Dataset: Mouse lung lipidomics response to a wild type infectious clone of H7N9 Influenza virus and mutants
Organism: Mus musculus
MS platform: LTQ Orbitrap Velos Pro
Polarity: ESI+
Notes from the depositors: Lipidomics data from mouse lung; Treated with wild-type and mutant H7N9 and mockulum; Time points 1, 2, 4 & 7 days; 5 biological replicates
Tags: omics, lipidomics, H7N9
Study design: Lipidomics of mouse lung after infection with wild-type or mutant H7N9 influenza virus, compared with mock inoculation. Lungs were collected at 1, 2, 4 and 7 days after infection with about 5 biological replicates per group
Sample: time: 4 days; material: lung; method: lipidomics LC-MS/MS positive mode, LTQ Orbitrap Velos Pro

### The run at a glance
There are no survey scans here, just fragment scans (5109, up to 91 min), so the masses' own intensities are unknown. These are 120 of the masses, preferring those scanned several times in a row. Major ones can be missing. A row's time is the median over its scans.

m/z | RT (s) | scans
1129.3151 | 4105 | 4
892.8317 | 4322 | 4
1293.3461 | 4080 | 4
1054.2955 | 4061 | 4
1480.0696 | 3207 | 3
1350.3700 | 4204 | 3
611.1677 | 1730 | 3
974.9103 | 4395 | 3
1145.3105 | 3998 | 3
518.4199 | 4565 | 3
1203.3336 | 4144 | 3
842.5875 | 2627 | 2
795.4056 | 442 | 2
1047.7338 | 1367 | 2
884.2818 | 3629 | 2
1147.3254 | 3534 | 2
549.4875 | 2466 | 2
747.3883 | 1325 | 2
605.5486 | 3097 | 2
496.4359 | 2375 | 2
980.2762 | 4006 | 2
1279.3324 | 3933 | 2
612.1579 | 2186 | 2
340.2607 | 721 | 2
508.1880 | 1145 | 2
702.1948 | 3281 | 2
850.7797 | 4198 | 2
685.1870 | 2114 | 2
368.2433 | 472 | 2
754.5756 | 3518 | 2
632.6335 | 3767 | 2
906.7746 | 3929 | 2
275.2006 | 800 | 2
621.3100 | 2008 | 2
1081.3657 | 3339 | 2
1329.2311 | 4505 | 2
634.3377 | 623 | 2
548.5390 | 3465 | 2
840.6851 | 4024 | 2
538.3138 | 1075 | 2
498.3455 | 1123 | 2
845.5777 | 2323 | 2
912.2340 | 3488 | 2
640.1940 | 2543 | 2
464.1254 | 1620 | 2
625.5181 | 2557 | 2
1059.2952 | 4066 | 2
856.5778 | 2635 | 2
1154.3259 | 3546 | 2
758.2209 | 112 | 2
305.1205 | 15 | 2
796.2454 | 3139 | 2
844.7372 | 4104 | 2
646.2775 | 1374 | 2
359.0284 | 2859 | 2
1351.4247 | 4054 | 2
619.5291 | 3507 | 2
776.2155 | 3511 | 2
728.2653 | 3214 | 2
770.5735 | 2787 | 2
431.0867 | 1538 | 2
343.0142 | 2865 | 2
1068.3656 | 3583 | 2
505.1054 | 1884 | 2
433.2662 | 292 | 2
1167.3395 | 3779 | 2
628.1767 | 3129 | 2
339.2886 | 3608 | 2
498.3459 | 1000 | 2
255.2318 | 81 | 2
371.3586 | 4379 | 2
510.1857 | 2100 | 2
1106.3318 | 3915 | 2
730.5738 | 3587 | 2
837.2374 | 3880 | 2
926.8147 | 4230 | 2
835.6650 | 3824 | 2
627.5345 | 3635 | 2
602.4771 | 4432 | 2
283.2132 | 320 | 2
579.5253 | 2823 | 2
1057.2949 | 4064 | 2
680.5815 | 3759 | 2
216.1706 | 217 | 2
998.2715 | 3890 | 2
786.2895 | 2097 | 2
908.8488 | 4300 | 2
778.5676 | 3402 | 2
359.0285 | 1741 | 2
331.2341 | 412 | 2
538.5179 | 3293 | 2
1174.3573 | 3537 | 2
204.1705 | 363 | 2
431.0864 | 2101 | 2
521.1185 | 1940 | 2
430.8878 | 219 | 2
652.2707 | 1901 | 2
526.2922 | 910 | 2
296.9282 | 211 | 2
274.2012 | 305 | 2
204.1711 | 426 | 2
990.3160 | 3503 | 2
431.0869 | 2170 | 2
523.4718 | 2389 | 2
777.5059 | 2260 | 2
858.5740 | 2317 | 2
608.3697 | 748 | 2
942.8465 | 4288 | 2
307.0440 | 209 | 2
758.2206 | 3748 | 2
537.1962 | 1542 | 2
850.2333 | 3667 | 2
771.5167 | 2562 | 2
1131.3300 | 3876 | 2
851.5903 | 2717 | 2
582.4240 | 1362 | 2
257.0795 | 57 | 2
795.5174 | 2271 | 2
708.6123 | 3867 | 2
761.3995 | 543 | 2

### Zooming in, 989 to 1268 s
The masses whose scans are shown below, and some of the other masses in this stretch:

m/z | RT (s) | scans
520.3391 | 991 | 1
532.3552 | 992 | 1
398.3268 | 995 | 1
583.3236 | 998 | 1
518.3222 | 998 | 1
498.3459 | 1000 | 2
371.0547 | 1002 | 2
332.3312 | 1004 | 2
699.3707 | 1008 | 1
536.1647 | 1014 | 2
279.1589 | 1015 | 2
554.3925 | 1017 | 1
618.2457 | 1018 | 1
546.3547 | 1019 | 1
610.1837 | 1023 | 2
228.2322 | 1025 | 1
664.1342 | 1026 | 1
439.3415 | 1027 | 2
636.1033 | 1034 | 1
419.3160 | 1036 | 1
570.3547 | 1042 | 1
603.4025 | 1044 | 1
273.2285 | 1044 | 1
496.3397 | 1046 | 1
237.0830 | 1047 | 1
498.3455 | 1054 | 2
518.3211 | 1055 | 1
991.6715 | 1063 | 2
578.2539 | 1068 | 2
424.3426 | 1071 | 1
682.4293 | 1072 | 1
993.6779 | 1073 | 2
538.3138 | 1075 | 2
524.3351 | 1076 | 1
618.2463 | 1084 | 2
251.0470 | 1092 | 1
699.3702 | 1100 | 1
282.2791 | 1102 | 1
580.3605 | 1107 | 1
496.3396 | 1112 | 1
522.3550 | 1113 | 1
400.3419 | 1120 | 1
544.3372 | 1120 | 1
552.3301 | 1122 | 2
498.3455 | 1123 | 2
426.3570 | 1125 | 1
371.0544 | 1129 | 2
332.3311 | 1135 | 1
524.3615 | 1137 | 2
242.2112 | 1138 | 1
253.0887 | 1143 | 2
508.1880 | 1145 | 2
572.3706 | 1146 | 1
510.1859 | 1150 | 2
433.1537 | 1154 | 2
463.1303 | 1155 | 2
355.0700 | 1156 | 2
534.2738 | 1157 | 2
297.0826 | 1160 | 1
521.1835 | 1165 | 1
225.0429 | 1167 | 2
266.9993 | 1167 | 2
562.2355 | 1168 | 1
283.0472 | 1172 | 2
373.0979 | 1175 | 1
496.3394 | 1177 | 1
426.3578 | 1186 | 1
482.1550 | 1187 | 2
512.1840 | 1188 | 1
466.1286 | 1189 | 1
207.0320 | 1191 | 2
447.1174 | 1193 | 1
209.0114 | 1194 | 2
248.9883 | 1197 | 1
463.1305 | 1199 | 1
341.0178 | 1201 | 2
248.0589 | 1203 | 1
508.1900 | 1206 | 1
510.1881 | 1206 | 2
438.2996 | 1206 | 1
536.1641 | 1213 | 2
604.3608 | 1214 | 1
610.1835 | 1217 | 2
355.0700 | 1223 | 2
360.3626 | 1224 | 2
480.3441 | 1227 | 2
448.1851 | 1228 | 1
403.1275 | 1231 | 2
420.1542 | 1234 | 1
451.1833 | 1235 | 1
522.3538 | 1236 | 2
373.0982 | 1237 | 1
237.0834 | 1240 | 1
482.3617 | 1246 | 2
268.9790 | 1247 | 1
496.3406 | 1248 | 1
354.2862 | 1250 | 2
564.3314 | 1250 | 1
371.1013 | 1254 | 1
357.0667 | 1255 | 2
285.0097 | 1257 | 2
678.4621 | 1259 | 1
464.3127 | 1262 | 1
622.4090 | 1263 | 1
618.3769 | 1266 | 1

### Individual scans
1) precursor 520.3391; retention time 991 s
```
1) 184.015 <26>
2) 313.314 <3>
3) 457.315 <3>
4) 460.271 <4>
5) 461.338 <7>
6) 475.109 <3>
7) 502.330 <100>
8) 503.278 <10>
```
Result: Best ion formula, uncertain: C26H51NO7P+.
Annotated peaks: m/z 184.015 C7H7NO3P+ | m/z 461.338 C25H50O5P+ (loss of CHNO2) | m/z 502.330 C26H49NO6P+ (loss of H2O)

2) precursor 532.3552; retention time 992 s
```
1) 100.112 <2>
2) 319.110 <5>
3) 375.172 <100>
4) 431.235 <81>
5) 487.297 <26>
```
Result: Formula candidates: C31H51NO4P+, score 0.11. Precursor loses C2H7N to 487.297.

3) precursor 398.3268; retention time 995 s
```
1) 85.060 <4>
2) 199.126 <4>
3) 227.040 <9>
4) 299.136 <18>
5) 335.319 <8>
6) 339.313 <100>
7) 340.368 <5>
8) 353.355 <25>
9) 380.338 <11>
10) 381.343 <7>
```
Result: Best ion formula, uncertain: C23H44NO4+.

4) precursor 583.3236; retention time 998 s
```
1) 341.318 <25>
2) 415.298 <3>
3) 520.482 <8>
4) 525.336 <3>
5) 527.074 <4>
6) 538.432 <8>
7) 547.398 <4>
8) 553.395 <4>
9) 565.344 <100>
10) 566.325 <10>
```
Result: Best ion formula, uncertain: C32H48NaO8+. Some main peaks are unassigned, so the spectrum may be mixed.

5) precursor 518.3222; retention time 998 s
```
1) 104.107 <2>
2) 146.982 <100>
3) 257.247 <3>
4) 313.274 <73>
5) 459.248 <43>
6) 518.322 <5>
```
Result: Likely formula C24H50NO7P ([M+Na]+, ion C24H50NNaO7P+).
Annotated peaks: m/z 146.982 C2H5NaO4P+ | m/z 313.274 C19H37O3+ | m/z 459.248 C21H41NaO7P+ (loss of C3H9N) | m/z 518.322 C24H50NNaO7P+ precursor

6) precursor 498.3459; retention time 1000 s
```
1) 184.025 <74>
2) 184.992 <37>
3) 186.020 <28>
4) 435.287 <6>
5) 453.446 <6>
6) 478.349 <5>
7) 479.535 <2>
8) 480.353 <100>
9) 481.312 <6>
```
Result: Best ion formula, uncertain: C24H51NO7P+. The selected precursor is its M+2 isotope peak.

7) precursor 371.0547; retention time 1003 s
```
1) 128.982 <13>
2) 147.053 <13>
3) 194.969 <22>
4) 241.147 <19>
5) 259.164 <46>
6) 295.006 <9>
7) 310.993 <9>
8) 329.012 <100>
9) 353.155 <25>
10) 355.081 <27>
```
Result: Reads as metal adduct ion. This scan alone may not settle the call.

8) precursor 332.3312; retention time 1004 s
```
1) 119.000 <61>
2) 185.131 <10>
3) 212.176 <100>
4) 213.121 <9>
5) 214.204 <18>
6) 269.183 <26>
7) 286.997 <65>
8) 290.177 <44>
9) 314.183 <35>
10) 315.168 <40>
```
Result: Best ion formula, uncertain: C23H42N+. This scan alone may not settle the call. Some main peaks are unassigned, so the spectrum may be mixed.

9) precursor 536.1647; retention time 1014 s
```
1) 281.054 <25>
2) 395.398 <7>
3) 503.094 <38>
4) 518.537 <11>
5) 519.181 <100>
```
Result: Reads as siloxane background ion. This scan alone may not settle the call.

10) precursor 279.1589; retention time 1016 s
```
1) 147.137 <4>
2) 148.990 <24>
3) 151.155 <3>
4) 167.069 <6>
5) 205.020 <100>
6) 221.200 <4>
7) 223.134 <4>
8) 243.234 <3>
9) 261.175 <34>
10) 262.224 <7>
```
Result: Composition C16H23O4+; not identified further. This scan alone may not settle the call. Some main peaks are unassigned, so the spectrum may be mixed.

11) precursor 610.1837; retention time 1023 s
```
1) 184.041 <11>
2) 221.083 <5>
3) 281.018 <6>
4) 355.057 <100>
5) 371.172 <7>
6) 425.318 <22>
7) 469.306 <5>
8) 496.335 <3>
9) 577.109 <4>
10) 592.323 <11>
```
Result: Reads as siloxane background ion. This scan alone may not settle the call.

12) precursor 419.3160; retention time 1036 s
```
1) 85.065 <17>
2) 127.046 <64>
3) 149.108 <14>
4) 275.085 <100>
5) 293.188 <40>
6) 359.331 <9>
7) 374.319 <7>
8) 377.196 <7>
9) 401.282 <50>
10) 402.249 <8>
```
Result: By mass alone: 149.108 C9H13N2+, 85.065 C5H9O+.

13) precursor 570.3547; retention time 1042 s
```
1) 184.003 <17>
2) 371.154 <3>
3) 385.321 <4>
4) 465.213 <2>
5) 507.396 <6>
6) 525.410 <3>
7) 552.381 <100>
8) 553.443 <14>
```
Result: Composition C30H53NO7P+; not identified further. This scan alone may not settle the call. Some main peaks are unassigned, so the spectrum may be mixed.

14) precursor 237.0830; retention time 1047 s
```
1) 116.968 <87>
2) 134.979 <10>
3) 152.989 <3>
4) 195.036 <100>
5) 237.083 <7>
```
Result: Reads as inorganic or metal-containing ion.

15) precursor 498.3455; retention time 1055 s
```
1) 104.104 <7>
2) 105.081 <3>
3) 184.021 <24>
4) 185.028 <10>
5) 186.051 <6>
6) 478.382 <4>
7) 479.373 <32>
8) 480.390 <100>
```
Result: Best ion formula, uncertain: C24H51NO7P+. The selected precursor is its M+2 isotope peak.

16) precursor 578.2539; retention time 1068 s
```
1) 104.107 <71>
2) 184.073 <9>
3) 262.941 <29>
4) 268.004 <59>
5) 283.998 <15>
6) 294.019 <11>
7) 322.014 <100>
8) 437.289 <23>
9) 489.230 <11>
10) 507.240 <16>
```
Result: By mass alone: 104.107 C5H14NO+. Commonly read as 104.107 (choline), though other structures fit.

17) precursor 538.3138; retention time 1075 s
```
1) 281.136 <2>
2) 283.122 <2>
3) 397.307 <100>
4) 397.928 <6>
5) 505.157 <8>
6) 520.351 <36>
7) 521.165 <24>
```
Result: Best ion formula, uncertain: C25H49NO9P+. This scan alone may not settle the call.
Annotated peaks: m/z 397.307 C20H46O5P+

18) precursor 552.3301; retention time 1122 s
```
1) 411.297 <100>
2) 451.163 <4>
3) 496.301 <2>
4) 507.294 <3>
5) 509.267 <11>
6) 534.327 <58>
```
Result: Best ion formula, uncertain: C26H51NO9P+. This scan alone may not settle the call.

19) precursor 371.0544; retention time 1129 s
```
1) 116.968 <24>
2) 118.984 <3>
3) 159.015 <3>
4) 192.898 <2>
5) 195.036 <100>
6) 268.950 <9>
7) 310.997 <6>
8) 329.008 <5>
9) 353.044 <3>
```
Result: Reads as metal adduct ion.

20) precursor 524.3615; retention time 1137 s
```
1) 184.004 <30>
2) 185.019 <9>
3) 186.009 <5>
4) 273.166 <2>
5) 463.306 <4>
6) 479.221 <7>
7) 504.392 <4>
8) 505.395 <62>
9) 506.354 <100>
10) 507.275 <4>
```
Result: Best ion formula, uncertain: C26H53NO7P+. The selected precursor is its M+2 isotope peak.

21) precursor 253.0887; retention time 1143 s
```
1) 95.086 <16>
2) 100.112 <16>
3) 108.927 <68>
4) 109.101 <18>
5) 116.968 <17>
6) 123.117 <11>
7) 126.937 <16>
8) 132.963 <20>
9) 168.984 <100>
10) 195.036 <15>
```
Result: By mass alone: 123.117 C9H15+, 109.101 C8H13+, 95.086 C7H11+.

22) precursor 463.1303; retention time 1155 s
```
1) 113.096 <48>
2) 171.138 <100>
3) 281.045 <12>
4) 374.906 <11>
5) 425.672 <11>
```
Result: Formula candidates: C16H23N4O12+, score 0.33. By mass alone: 113.096 C7H13O+.

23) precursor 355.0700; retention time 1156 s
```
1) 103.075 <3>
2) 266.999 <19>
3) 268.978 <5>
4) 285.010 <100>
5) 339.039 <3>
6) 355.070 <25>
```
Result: Reads as siloxane background ion.

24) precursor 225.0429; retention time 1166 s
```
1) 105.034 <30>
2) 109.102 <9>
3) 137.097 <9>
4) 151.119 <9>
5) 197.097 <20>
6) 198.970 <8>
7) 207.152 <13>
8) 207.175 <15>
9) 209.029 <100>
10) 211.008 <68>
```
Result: No confident match or formula.

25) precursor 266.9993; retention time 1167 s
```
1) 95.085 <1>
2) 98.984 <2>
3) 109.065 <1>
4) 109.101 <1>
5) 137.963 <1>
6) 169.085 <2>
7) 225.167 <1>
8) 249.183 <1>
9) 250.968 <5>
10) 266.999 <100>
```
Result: Reads as inorganic or metal-containing ion. This scan alone may not settle the call.

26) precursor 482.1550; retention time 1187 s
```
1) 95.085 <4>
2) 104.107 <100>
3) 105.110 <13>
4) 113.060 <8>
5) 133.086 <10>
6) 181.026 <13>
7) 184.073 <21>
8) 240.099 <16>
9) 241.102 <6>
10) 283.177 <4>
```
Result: By mass alone: 133.086 C6H13O3+, 113.060 C6H9O2+, 104.107 C5H14NO+. Commonly read as 104.107 (choline), though other structures fit.

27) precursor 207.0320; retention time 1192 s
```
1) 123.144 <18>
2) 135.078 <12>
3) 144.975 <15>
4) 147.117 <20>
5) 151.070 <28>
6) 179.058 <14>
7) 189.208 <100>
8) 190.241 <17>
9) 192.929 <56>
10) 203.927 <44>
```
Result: No annotation.

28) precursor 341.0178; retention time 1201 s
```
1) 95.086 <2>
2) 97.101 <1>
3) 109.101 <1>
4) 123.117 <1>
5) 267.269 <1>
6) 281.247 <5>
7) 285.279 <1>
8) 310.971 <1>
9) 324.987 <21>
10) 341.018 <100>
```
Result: Formula candidates: C10H15O9P2+, score 0.23. By mass alone: 123.117 C9H15+, 109.101 C8H13+, 95.086 C7H11+.

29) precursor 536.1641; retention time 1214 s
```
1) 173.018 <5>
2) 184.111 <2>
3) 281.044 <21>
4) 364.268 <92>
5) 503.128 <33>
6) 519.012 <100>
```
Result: Reads as siloxane background ion. This scan alone may not settle the call.

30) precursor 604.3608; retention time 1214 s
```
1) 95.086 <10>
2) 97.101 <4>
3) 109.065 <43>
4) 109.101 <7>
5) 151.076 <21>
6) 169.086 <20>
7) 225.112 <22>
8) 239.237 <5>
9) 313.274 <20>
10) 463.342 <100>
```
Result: Best ion formula, uncertain: C30H55NO9P+.
Annotated peaks: m/z 95.086 C7H11+ | m/z 97.101 C7H13+ | m/z 109.065 C7H9O+ | m/z 109.101 C8H13+ | m/z 151.076 C9H11O2+ | m/z 169.086 C9H13O3+ | m/z 225.112 C12H17O4+ | m/z 239.237 C16H31O+ | m/z 313.274 C19H37O3+ | m/z 463.342 C28H47O5+

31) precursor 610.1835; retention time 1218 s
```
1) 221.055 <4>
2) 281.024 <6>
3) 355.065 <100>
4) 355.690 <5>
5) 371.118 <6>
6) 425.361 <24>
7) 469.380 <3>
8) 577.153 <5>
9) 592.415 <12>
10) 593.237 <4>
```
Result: Reads as siloxane background ion. This scan alone may not settle the call.

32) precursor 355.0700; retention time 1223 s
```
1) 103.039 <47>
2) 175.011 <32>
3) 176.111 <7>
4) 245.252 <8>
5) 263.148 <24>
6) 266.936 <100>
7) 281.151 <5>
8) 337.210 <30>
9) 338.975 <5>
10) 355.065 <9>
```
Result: Reads as siloxane background ion. This scan alone may not settle the call.

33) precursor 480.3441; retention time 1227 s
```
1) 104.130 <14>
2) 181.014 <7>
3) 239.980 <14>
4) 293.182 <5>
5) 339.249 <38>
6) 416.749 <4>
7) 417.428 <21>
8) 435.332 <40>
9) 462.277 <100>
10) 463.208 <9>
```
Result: Composition C24H51NO6P+; not identified further. This scan alone may not settle the call. Some main peaks are unassigned, so the spectrum may be mixed.

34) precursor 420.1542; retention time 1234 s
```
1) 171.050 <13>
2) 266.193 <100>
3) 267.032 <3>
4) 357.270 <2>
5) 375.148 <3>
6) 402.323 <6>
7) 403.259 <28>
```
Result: Formula candidates: C20H26ClF3NO3+, score 0.59. If right, neutral C20H25ClF3NO3, [M+H]+.

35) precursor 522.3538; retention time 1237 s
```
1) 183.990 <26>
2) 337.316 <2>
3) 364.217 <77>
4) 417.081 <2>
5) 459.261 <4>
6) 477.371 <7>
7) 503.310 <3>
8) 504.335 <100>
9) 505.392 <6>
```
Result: Composition C26H53NO7P+; not identified further. This scan alone may not settle the call. Some main peaks are unassigned, so the spectrum may be mixed.

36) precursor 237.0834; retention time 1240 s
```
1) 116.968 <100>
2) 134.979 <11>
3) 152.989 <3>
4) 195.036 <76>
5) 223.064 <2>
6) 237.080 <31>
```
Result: Reads as inorganic or metal-containing ion.

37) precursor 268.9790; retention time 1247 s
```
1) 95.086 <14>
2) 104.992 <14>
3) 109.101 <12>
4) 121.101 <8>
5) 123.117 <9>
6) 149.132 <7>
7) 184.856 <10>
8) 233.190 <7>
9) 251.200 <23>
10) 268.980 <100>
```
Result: Not annotated.

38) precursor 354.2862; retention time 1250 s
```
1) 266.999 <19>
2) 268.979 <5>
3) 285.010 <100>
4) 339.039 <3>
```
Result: Reads as siloxane background ion.

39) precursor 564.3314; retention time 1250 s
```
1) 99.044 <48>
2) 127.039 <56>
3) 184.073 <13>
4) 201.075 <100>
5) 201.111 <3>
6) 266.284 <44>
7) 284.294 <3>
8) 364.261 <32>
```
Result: A weak lead: PE O-22:3;O2, C27H50NO9P, [M+H]+.
Annotated peaks: m/z 99.044 C5H7O2+ | m/z 127.039 C6H7O3+ | m/z 184.073 C5H15NO4P+ | m/z 201.075 C9H13O5+ | m/z 266.284 C18H36N+ | m/z 364.261 C18H39NO4P+

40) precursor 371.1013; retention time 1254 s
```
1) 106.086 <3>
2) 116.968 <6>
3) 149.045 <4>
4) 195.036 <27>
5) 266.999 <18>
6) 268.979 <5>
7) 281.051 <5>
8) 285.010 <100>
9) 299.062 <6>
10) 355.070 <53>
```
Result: Reads as siloxane background ion.

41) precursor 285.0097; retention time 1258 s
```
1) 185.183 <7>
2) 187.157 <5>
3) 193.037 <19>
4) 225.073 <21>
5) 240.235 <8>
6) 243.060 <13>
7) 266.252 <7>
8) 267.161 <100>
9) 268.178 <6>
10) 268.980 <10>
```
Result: Reads as inorganic or metal-containing ion. This scan alone may not settle the call.

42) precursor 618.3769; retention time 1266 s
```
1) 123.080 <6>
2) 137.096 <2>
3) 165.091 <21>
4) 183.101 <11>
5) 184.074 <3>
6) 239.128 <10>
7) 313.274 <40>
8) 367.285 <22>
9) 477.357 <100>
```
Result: Formula candidates: C38H52NO6+, score 0.15. Precursor loses C2H8NO4P to 477.357. By mass alone: 123.080 C8H11O+.

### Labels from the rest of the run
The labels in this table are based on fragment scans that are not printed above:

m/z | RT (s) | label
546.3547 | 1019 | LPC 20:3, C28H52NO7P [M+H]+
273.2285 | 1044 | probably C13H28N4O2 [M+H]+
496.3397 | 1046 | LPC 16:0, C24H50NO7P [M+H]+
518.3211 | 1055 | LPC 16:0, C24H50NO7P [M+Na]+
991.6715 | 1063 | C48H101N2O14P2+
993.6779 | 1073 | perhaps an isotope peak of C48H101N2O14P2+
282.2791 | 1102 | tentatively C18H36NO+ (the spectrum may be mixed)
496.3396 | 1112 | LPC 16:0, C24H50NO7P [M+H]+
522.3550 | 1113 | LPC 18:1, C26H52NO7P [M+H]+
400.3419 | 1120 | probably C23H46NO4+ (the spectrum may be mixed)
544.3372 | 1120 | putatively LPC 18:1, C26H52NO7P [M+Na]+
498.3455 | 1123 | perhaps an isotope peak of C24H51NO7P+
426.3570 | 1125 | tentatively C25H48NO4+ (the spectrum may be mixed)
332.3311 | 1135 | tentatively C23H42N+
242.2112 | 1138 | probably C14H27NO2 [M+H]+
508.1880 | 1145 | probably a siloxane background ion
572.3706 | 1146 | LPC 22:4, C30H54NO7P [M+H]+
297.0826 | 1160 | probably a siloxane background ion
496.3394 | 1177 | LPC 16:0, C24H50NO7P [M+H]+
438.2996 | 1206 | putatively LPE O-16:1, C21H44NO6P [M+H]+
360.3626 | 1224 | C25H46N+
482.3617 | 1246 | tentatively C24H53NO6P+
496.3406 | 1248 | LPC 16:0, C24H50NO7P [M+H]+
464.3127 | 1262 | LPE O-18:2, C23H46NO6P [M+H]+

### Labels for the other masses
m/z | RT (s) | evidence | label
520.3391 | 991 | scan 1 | tentatively C26H51NO7P+
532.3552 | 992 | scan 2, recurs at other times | unknown (perhaps background, or a peak's tail)
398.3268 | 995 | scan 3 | tentatively C23H44NO4+
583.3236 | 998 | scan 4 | tentatively C32H48NaO8+ (the spectrum may be mixed)
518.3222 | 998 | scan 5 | probably C24H50NO7P [M+Na]+
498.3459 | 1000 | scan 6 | perhaps an isotope peak of C24H51NO7P+
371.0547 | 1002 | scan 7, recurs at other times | probably a metal adduct ion (perhaps background, or a peak's tail)
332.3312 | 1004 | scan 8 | tentatively C23H42N+ (the spectrum may be mixed)
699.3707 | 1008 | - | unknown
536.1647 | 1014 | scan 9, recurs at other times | probably a siloxane background ion (perhaps background, or a peak's tail)
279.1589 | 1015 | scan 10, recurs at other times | probably C16H23O4+ (the spectrum may be mixed) (perhaps background, or a peak's tail)
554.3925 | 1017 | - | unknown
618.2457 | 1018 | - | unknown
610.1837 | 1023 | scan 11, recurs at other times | probably a siloxane background ion (perhaps background, or a peak's tail)
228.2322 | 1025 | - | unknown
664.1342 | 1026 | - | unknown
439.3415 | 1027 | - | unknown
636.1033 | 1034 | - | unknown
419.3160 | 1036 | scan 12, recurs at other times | unknown (perhaps background, or a peak's tail)
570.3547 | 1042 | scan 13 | probably C30H53NO7P+ (the spectrum may be mixed)
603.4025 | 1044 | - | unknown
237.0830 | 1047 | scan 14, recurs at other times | probably an inorganic or metal-containing ion (perhaps background, or a peak's tail)
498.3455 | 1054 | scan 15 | perhaps an isotope peak of C24H51NO7P+
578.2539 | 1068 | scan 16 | unknown
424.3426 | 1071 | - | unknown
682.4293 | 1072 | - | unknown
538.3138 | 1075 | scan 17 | tentatively C25H49NO9P+
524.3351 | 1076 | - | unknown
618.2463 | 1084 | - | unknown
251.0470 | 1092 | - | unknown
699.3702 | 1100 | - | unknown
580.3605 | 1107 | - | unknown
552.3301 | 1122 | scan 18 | tentatively C26H51NO9P+
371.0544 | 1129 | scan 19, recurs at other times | probably a metal adduct ion (perhaps background, or a peak's tail)
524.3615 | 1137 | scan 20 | perhaps an isotope peak of C26H53NO7P+
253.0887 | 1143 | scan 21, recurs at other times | unknown (perhaps background, or a peak's tail)
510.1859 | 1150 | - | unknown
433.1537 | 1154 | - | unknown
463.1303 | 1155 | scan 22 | unknown
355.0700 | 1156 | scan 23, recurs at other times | probably a siloxane background ion (perhaps background, or a peak's tail)
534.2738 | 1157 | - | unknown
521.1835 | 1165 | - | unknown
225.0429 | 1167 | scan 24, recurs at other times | unknown (perhaps background, or a peak's tail)
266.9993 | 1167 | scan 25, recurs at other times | probably an inorganic or metal-containing ion (perhaps background, or a peak's tail)
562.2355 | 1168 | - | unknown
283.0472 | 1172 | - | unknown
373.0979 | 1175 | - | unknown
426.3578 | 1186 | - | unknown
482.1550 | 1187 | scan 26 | unknown
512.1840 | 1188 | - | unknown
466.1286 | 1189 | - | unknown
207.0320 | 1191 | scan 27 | unknown
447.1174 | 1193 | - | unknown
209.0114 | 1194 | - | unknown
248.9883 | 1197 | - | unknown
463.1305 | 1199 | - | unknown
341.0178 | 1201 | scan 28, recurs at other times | unknown (perhaps background, or a peak's tail)
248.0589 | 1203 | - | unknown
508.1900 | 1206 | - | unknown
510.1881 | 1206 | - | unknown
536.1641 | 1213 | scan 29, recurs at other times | probably a siloxane background ion (perhaps background, or a peak's tail)
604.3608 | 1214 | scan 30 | tentatively C30H55NO9P+
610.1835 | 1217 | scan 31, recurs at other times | probably a siloxane background ion (perhaps background, or a peak's tail)
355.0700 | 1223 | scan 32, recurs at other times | probably a siloxane background ion (perhaps background, or a peak's tail)
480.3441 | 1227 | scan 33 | probably C24H51NO6P+ (the spectrum may be mixed)
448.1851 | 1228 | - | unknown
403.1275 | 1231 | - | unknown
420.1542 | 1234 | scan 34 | unknown
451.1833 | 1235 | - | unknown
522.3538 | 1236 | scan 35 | probably C26H53NO7P+ (the spectrum may be mixed)
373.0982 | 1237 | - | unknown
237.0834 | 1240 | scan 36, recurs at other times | probably an inorganic or metal-containing ion (perhaps background, or a peak's tail)
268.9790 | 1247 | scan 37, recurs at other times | unknown (perhaps background, or a peak's tail)
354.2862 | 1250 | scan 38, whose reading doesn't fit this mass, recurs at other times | unknown (perhaps background, or a peak's tail)
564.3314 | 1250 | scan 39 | tentatively PE O-22:3;O2, C27H50NO9P [M+H]+
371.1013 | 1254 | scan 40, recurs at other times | probably a siloxane background ion (perhaps background, or a peak's tail)
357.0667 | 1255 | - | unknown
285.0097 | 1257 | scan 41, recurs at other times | probably an inorganic or metal-containing ion (perhaps background, or a peak's tail)
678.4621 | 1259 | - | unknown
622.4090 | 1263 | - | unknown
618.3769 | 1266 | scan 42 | unknown